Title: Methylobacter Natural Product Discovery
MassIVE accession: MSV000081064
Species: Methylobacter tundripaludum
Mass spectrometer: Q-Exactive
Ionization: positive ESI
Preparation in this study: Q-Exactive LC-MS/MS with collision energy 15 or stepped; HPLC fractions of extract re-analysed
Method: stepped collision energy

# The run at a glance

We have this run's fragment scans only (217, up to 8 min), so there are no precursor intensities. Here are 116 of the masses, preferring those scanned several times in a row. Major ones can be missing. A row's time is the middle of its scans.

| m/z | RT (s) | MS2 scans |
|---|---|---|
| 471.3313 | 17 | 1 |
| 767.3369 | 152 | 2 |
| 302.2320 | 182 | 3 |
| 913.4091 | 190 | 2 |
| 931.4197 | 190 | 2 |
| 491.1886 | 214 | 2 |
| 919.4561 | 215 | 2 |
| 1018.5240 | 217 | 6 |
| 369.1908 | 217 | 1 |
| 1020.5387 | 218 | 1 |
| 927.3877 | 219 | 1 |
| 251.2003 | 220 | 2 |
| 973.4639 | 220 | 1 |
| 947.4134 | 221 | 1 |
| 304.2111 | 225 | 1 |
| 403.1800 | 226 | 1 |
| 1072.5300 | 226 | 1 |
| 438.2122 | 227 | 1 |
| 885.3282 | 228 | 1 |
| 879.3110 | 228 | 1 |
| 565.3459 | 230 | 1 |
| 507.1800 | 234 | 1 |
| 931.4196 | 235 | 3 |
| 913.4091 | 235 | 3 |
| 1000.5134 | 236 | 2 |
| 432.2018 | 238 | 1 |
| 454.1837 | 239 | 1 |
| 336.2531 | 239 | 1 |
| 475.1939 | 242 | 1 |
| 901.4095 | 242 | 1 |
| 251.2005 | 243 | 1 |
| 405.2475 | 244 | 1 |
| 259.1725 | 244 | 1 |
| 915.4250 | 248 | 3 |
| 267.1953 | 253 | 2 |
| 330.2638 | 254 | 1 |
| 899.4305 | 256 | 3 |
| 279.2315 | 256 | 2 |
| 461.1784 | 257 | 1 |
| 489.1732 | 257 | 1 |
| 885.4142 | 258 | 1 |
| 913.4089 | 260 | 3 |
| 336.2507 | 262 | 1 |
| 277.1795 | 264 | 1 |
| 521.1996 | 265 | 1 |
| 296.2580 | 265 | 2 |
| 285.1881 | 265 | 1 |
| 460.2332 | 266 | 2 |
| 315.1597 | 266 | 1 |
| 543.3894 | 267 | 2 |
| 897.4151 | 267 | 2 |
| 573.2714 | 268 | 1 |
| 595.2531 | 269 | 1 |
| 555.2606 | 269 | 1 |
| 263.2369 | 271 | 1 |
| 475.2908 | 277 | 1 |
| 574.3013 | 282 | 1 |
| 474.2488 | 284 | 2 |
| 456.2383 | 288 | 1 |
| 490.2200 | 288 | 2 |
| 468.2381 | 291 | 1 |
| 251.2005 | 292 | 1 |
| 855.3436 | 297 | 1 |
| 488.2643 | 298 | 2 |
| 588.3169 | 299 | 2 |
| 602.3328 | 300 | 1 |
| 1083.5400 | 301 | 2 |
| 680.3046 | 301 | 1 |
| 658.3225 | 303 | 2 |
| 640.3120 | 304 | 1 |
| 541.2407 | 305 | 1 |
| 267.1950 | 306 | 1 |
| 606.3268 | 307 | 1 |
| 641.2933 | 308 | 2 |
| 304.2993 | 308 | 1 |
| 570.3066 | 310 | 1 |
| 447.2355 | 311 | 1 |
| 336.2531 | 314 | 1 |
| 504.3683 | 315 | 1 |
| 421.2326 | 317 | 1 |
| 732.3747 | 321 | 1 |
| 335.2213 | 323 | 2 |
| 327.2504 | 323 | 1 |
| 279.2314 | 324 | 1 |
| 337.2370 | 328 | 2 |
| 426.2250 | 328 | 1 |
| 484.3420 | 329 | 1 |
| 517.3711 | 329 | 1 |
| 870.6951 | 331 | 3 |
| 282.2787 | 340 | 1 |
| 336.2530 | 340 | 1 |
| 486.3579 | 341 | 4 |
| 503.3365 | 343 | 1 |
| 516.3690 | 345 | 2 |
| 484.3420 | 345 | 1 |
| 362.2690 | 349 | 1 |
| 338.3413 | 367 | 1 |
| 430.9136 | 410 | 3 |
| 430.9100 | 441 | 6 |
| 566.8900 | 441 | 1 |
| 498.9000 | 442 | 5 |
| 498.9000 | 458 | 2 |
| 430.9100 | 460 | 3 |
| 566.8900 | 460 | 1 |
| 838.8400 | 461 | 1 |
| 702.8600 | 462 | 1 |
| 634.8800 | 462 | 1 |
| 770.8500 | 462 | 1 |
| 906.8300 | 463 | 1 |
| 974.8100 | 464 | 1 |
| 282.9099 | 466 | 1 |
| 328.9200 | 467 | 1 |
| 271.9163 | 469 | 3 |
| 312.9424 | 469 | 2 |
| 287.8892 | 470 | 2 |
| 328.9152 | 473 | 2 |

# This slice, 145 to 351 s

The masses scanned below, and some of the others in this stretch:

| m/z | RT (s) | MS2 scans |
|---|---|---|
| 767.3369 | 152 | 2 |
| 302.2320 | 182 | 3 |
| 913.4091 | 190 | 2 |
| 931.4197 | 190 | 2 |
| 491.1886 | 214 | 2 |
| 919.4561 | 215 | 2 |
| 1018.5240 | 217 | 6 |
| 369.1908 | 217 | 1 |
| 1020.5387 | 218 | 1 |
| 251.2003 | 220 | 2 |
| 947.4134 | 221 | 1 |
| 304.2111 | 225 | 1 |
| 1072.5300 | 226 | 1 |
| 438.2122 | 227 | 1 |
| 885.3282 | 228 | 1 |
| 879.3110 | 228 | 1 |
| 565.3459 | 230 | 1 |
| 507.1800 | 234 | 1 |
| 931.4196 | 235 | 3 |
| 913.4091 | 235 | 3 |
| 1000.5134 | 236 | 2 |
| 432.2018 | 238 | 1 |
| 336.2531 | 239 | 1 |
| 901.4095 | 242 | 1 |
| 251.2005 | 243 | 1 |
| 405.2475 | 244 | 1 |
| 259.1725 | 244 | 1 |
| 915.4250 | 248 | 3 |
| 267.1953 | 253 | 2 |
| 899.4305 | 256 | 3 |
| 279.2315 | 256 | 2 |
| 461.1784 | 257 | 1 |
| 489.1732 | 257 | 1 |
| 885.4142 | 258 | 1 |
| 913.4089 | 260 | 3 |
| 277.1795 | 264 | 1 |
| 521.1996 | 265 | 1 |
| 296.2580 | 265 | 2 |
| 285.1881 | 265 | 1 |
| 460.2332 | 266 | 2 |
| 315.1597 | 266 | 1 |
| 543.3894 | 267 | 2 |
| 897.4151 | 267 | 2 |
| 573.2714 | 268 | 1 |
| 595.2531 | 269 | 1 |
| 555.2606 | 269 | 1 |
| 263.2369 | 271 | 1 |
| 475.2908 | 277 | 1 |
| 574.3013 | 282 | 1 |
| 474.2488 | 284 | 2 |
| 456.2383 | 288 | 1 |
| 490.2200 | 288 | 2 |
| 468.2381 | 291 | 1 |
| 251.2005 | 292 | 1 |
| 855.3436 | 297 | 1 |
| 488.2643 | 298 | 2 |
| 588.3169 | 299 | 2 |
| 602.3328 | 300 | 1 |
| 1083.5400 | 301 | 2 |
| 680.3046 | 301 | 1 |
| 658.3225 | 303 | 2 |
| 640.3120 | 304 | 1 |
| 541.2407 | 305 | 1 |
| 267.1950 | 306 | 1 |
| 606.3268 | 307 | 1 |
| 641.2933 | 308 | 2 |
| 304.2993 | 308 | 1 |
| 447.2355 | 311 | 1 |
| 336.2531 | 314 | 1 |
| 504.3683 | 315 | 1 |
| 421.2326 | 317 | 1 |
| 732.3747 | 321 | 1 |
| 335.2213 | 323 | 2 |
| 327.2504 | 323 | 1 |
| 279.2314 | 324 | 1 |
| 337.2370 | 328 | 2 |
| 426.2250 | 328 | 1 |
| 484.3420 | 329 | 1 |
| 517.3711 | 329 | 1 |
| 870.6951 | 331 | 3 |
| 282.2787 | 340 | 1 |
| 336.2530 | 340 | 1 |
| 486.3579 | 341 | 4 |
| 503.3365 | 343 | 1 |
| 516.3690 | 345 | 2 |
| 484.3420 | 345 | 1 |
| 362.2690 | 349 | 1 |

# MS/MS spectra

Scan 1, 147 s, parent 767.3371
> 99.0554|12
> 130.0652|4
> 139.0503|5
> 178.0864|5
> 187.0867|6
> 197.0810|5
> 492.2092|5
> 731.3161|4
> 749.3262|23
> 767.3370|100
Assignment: Losses from the precursor: H2O to 749.3262, 2 H2O to 731.3161. Fragment formulas: 749.3262 C36H45N8O10+, 99.0554 C4H7N2O+. Ion formula probably C36H47N8O11+.

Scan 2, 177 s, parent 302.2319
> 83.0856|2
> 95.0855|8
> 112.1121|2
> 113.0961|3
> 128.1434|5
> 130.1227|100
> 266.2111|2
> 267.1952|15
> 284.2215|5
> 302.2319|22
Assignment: Ion C16H32NO4+, likely [M+H]+ of C16H31NO4; structure open.

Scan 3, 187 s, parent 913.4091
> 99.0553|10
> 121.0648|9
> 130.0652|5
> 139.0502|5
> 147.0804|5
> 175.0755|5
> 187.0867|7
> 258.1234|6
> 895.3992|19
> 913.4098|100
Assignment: Losses from the precursor: H2O to 895.3992. Peaks explained: 895.3992 C46H55N8O11+, 187.0867 C11H11N2O+, 121.0648 C8H9O+, 99.0553 C4H7N2O+. Ion C46H57N8O12+, likely [M+H]+ of C46H56N8O12; structure open.

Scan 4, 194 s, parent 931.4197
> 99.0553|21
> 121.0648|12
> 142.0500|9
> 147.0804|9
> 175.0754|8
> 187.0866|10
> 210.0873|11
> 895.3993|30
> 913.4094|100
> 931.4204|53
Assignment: Losses from the precursor: H2O to 913.4094, 2 H2O to 895.3993. Ion C46H59N8O13+, likely [M+H]+ of C46H58N8O13; structure open. This scan alone may not settle the call.

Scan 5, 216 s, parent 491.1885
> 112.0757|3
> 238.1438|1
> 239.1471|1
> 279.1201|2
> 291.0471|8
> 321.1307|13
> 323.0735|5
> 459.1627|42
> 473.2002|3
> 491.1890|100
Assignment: Peaks explained: 459.1627 C22H28NaO9+, 321.1307 C15H22NaO6+, 291.0471 C12H12NaO7+. Ion C23H32NaO10+, likely [M+Na]+ of C23H32O10; structure open.

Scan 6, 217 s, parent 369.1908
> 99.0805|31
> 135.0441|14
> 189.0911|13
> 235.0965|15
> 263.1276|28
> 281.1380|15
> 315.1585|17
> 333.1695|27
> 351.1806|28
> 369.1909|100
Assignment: Composition C19H29O7+; not identified further.

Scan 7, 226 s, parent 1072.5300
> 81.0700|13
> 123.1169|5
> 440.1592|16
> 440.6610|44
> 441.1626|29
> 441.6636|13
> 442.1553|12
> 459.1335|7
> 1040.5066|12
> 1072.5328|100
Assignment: Losses from the precursor: CH4O to 1040.5066. Fragments with one fitting formula: 123.1169 C9H15+, 81.0700 C6H9+. No formula scored well. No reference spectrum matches.

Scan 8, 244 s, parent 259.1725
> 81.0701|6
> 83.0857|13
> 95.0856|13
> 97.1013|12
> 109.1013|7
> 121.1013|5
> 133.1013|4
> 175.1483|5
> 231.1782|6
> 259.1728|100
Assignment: Losses from the precursor: CO to 231.1782. Fragments with one fitting formula: 109.1013 C8H13+, 97.1013 C7H13+, 95.0856 C7H11+, 83.0857 C6H11+, 81.0701 C6H9+. No formula scored well. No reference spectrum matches.

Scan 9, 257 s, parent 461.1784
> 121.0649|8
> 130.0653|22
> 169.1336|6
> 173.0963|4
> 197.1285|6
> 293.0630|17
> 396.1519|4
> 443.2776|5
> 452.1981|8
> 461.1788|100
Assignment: Fragments with one fitting formula: 130.0653 C9H8N+, 121.0649 C8H9O+. Commonly read as 130.0653 (indole methylene), though other structures fit. No formula scored well. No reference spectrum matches.

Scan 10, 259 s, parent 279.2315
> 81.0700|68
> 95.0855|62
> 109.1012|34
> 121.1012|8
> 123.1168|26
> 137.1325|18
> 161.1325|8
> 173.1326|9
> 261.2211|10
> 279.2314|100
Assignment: The precursor loses H2O (water) to 261.2211. [M+H]+ of FA 18:3, C18H30O2; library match, given at the level the spectrum supports.

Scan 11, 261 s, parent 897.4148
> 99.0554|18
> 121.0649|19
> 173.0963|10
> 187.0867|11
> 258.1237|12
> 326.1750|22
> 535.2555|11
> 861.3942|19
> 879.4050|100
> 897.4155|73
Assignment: Losses from the precursor: H2O to 879.4050, 2 H2O to 861.3942. Fragments with one fitting formula: 121.0649 C8H9O+, 99.0554 C4H7N2O+. No formula scored well. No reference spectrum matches.

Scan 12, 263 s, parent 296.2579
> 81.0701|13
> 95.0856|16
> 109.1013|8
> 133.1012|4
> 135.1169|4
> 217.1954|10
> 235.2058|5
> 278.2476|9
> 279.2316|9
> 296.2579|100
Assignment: Losses from the precursor: NH3 to 279.2316, H2O to 278.2476. A weak lead: NAE 16:2, C18H33NO2, [M+H]+.

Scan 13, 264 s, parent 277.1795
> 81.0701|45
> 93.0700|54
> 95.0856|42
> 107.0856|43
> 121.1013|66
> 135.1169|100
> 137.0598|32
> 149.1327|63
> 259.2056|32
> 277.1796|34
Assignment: Fragments with one fitting formula: 149.1327 C11H17+, 135.1169 C10H15+, 121.1013 C9H13+, 93.0700 C7H9+, 81.0701 C6H9+. Tentative formulas, best first: C17H25O3+ 0.87. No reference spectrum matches.

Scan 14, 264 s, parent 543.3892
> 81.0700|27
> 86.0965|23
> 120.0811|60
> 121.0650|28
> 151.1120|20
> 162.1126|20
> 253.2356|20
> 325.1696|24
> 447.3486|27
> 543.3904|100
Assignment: Fragments with one fitting formula: 151.1120 C10H15O+, 121.0650 C8H9O+, 120.0811 C8H10N+, 86.0965 C5H12N+, 81.0700 C6H9+. Commonly read as 120.0811 (phenylalanine immonium), 86.0965 (leucine or isoleucine immonium), though other structures fit. No formula scored well. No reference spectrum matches.

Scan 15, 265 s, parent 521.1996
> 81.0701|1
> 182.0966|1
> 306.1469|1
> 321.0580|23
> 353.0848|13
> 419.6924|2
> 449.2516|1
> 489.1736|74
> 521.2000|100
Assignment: Losses from the precursor: CH4O to 489.1736. Ion formula probably C24H34NaO11+.

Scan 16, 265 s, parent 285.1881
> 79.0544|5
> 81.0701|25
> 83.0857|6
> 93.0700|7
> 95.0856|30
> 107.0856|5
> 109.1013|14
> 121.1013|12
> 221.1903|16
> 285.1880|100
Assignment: Fragments with one fitting formula: 121.1013 C9H13+, 109.1013 C8H13+, 95.0856 C7H11+, 93.0700 C7H9+, 81.0701 C6H9+. Tentative formulas, best first: C16H29O2S+ 0.56. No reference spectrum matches.

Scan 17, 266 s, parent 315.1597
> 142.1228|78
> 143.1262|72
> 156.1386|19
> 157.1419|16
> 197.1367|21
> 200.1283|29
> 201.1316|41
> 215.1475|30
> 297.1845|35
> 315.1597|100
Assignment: Fragments with one fitting formula: 156.1386 C9H18NO+, 142.1228 C8H16NO+. No formula scored well. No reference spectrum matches.

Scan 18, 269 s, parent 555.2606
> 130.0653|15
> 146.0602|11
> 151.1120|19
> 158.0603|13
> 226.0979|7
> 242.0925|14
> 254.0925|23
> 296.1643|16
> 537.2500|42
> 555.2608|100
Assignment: Losses from the precursor: H2O to 537.2500. Ion C32H35N4O5+, likely [M+H]+ of C32H34N4O5; structure open.

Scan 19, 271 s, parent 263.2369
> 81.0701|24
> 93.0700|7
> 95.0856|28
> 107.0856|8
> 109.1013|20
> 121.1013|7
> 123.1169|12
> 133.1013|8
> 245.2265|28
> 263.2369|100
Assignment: Losses from the precursor: H2O to 245.2265. Fragment formulas: 245.2265 C18H29+, 95.0856 C7H11+, 81.0701 C6H9+. Composition C18H31O+; not identified further. Likely class: Fatty Acyls.

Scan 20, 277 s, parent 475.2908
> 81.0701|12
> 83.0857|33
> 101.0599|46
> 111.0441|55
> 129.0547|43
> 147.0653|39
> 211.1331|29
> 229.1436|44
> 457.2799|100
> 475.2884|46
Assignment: Losses from the precursor: H2O to 457.2799. Fragments with one fitting formula: 129.0547 C6H9O3+, 111.0441 C6H7O2+, 101.0599 C5H9O2+, 83.0857 C6H11+, 81.0701 C6H9+. Tentative formulas, best first: C24H43O9+ 0.68; C25H39N4O5+ 0.31. Top candidate: [M+H]+ of C24H42O9. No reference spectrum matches.

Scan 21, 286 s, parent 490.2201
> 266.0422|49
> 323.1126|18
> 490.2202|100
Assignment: Composition C27H33NNaO6+; not identified further. Another ion of the same compound would help confirm this.

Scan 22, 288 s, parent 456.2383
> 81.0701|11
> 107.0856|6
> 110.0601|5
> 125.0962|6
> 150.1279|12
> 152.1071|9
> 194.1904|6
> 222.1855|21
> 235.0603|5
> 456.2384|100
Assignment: Ion formula probably C26H34NO6+. Another ion of the same compound would help confirm this.

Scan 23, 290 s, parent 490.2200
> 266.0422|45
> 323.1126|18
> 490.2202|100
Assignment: Composition C27H33NNaO6+; not identified further. Another ion of the same compound would help confirm this.

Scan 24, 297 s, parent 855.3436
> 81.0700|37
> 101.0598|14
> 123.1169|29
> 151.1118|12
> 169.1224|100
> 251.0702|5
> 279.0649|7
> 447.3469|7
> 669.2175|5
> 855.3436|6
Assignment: Fragments with one fitting formula: 151.1118 C10H15O+, 123.1169 C9H15+, 101.0598 C5H9O2+, 81.0700 C6H9+. No formula scored well. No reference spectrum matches.

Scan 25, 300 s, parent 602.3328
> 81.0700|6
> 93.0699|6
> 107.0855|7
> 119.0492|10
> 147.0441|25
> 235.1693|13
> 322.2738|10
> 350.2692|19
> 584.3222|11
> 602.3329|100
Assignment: Losses from the precursor: H2O to 584.3222. Tentative formulas, best first: C33H48NO9+ 0.85. Assuming C33H48NO9+: peaks explained: 350.2692 C21H36NO3+, 235.1693 C15H23O2+, 147.0441 C9H7O2+. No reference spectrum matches.

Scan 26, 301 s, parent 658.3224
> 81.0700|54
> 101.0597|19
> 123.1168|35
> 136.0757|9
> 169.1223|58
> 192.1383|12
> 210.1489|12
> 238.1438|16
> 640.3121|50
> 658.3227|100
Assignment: Losses from the precursor: H2O to 640.3121. Tentative formulas, best first: C35H48NO11+ 0.77; C36H52NO6S2+ 0.09. Assuming C35H48NO11+: fragment formulas: 640.3121 C35H46NO10+, 169.1223 C10H17O2+, 81.0700 C6H9+. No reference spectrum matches.

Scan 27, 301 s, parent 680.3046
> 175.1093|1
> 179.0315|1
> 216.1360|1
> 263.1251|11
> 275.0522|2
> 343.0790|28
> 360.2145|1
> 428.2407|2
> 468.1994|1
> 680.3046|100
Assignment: Tentative formulas, best first: C35H47NNaO11+ 0.38. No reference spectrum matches.

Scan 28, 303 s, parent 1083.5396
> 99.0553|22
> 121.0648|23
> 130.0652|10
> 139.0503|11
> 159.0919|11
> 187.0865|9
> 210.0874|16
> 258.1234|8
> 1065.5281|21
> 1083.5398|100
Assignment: Losses from the precursor: H2O to 1065.5281. Fragments with one fitting formula: 159.0919 C10H11N2+, 139.0503 C6H7N2O2+, 130.0652 C9H8N+, 121.0648 C8H9O+, 99.0553 C4H7N2O+. Commonly read as 159.0919 (tryptophan immonium), 130.0652 (indole methylene), though other structures fit. No formula scored well. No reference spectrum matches.

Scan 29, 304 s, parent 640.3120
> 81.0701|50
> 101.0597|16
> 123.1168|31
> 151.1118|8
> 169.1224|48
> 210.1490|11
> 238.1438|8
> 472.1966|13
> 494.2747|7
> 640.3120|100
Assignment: Tentative formulas, best first: C35H46NO10+ 0.75. Assuming C35H46NO10+: assigned product ions: 169.1224 C10H17O2+, 81.0701 C6H9+. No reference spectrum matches.

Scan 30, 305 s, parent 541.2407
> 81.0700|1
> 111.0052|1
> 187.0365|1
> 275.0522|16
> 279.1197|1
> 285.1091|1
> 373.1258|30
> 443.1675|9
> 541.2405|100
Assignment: Ion C28H38NaO9+, likely [M+Na]+ of C28H38O9; structure open.

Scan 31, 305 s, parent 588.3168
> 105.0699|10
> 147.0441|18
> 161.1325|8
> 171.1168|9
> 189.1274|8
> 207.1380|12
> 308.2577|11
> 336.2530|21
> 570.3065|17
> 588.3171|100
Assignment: Losses from the precursor: H2O to 570.3065. Ion formula probably C32H46NO9+. This scan alone may not settle the call.

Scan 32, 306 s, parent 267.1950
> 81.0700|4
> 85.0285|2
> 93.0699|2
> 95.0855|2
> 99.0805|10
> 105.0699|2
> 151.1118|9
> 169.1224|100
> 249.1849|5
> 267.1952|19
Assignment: Composition C16H27O3+; not identified further.

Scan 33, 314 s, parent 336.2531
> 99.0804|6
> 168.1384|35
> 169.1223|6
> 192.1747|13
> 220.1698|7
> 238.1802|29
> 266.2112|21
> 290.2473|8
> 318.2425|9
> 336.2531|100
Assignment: Assigned product ions: 238.1802 C14H24NO2+, 168.1384 C10H18NO+. Ion C20H34NO3+, likely [M+H]+ of C20H33NO3; structure open.

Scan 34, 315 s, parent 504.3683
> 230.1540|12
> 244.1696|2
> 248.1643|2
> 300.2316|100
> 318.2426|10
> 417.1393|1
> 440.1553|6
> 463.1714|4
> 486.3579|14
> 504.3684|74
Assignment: Composition C30H50NO5+; not identified further.

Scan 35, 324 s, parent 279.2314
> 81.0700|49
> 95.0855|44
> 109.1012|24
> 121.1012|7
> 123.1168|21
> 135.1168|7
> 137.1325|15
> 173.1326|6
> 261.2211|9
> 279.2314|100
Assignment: Peaks explained: 123.1168 C9H15+, 109.1012 C8H13+, 95.0855 C7H11+, 81.0700 C6H9+. [M+H]+ of FA 18:3, C18H30O2; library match, given at the level the spectrum supports.

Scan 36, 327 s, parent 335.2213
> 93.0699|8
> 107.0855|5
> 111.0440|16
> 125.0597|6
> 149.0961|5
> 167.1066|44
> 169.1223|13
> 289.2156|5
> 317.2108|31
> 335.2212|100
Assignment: Composition C20H31O4+; not identified further.

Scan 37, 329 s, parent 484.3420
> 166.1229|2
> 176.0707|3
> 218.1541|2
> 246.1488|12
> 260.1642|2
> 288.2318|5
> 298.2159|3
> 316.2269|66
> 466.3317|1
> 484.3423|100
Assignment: Peaks explained: 316.2269 C20H30NO2+, 246.1488 C15H20NO2+. Ion C30H46NO4+, likely [M+H]+ of C30H45NO4; structure open.

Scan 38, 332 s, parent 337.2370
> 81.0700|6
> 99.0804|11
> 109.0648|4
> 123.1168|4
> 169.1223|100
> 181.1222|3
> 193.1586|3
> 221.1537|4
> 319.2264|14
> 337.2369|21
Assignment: Composition C20H33O4+; not identified further.

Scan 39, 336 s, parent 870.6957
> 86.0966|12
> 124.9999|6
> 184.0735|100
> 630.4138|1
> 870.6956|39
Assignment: Fragment formulas: 184.0735 C5H15NO4P+, 124.9999 C2H6O4P+, 86.0966 C5H12N+. Ion C50H97NO8P+, likely [M+H]+ of C50H96NO8P; structure open.

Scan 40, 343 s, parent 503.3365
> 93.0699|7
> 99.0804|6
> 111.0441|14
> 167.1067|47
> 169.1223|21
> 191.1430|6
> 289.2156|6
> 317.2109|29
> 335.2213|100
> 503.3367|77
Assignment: Peaks explained: 335.2213 C20H31O4+, 167.1067 C10H15O2+. Ion C30H47O6+, likely [M+H]+ of C30H46O6; structure open.

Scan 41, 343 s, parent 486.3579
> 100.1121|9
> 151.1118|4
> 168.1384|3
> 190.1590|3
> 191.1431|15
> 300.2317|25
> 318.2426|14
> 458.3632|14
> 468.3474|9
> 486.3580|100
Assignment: Composition C30H48NO4+; not identified further.

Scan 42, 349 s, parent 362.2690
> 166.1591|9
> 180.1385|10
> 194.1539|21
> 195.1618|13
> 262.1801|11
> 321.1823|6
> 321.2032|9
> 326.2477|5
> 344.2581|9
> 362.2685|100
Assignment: Composition C22H36NO3+; not identified further.

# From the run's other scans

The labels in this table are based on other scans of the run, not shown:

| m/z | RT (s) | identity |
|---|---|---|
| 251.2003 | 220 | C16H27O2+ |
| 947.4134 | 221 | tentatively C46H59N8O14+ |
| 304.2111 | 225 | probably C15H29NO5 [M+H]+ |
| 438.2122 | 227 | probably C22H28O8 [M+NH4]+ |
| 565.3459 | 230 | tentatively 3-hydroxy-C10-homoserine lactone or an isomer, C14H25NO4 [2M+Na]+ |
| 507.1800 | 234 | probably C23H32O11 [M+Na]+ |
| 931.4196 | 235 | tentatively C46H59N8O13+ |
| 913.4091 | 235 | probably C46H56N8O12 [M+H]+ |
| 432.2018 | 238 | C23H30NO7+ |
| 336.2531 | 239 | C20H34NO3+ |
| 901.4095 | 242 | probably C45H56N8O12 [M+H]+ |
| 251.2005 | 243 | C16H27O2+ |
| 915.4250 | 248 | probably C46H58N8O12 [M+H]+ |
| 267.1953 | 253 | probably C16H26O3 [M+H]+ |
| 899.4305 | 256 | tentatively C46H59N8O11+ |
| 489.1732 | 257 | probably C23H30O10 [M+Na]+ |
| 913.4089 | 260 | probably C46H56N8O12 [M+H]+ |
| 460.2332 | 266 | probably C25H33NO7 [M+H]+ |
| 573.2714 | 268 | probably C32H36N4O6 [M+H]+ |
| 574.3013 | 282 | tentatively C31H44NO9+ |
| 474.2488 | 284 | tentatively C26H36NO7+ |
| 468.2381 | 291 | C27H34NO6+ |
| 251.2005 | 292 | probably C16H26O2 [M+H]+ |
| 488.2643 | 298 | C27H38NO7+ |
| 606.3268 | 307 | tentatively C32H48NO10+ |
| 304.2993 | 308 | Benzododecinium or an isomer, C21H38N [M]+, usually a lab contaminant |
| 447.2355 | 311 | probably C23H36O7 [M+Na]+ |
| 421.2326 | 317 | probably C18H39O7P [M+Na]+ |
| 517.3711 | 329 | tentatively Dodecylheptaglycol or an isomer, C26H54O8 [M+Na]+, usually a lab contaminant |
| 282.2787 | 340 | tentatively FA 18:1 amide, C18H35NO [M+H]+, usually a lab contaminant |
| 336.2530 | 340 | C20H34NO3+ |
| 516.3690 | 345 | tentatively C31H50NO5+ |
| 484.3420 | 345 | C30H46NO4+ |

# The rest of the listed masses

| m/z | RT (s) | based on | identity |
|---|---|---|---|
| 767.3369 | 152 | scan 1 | tentatively C36H47N8O11+ |
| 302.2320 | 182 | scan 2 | probably C16H31NO4 [M+H]+ |
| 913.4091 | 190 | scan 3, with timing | probably [M+H-H2O]+ of the molecule that gives 931.4197 (C46H58N8O13) |
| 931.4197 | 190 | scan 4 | probably C46H58N8O13 [M+H]+ |
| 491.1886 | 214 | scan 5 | probably C23H32O10 [M+Na]+ |
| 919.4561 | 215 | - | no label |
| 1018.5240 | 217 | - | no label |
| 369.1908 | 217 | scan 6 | C19H29O7+ |
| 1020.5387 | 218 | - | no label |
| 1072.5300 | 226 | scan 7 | no label |
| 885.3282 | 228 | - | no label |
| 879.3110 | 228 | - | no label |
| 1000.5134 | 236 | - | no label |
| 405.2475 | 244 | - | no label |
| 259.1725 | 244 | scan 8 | no label |
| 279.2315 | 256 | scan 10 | putatively FA 18:3, C18H30O2 [M+H]+ |
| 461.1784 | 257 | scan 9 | no label |
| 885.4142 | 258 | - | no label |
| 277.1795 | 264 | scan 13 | no label |
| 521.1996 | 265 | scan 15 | tentatively C24H34NaO11+ |
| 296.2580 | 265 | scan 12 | tentatively NAE 16:2, C18H33NO2 [M+H]+ |
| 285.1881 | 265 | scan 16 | no label |
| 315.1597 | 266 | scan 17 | no label |
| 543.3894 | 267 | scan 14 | no label |
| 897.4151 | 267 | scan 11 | no label |
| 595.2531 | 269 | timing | probably [M+Na]+ of the molecule that gives 573.2714 (C32H36N4O6) |
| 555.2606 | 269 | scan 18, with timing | probably [M+H-H2O]+ of the molecule that gives 573.2714 (C32H36N4O6) |
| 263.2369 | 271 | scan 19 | C18H31O+ |
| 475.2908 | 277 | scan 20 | no label |
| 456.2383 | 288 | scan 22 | tentatively C26H34NO6+ |
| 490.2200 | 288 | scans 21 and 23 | probably C27H33NNaO6+ |
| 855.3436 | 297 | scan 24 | no label |
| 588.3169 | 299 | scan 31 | tentatively C32H46NO9+ |
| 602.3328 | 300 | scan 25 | no label |
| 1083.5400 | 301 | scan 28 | no label |
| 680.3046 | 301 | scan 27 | no label |
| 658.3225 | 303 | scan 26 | no label |
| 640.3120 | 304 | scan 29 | no label |
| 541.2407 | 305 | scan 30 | probably C28H38O9 [M+Na]+ |
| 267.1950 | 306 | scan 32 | C16H27O3+ |
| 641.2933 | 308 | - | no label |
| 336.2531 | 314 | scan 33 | probably C20H33NO3 [M+H]+ |
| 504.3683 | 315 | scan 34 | C30H50NO5+ |
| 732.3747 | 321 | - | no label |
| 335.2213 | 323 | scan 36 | C20H31O4+ |
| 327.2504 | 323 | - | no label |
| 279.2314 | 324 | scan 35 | putatively FA 18:3, C18H30O2 [M+H]+ |
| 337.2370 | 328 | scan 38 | C20H33O4+ |
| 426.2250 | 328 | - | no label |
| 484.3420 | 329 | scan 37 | probably C30H45NO4 [M+H]+ |
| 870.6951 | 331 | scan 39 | probably C50H96NO8P [M+H]+ |
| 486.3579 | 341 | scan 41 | C30H48NO4+ |
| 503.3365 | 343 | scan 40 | probably C30H46O6 [M+H]+ |
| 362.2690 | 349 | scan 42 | C22H36NO3+ |

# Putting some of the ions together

- At 190 s, 2 masses probably come from one molecule, C46H58N8O13: 931.4197 [M+H]+ and 913.4091 [M+H-H2O]+.
- At 268 s, 3 masses probably come from one molecule, C32H36N4O6: 573.2714 [M+H]+, 595.2531 [M+Na]+ and 555.2606 [M+H-H2O]+.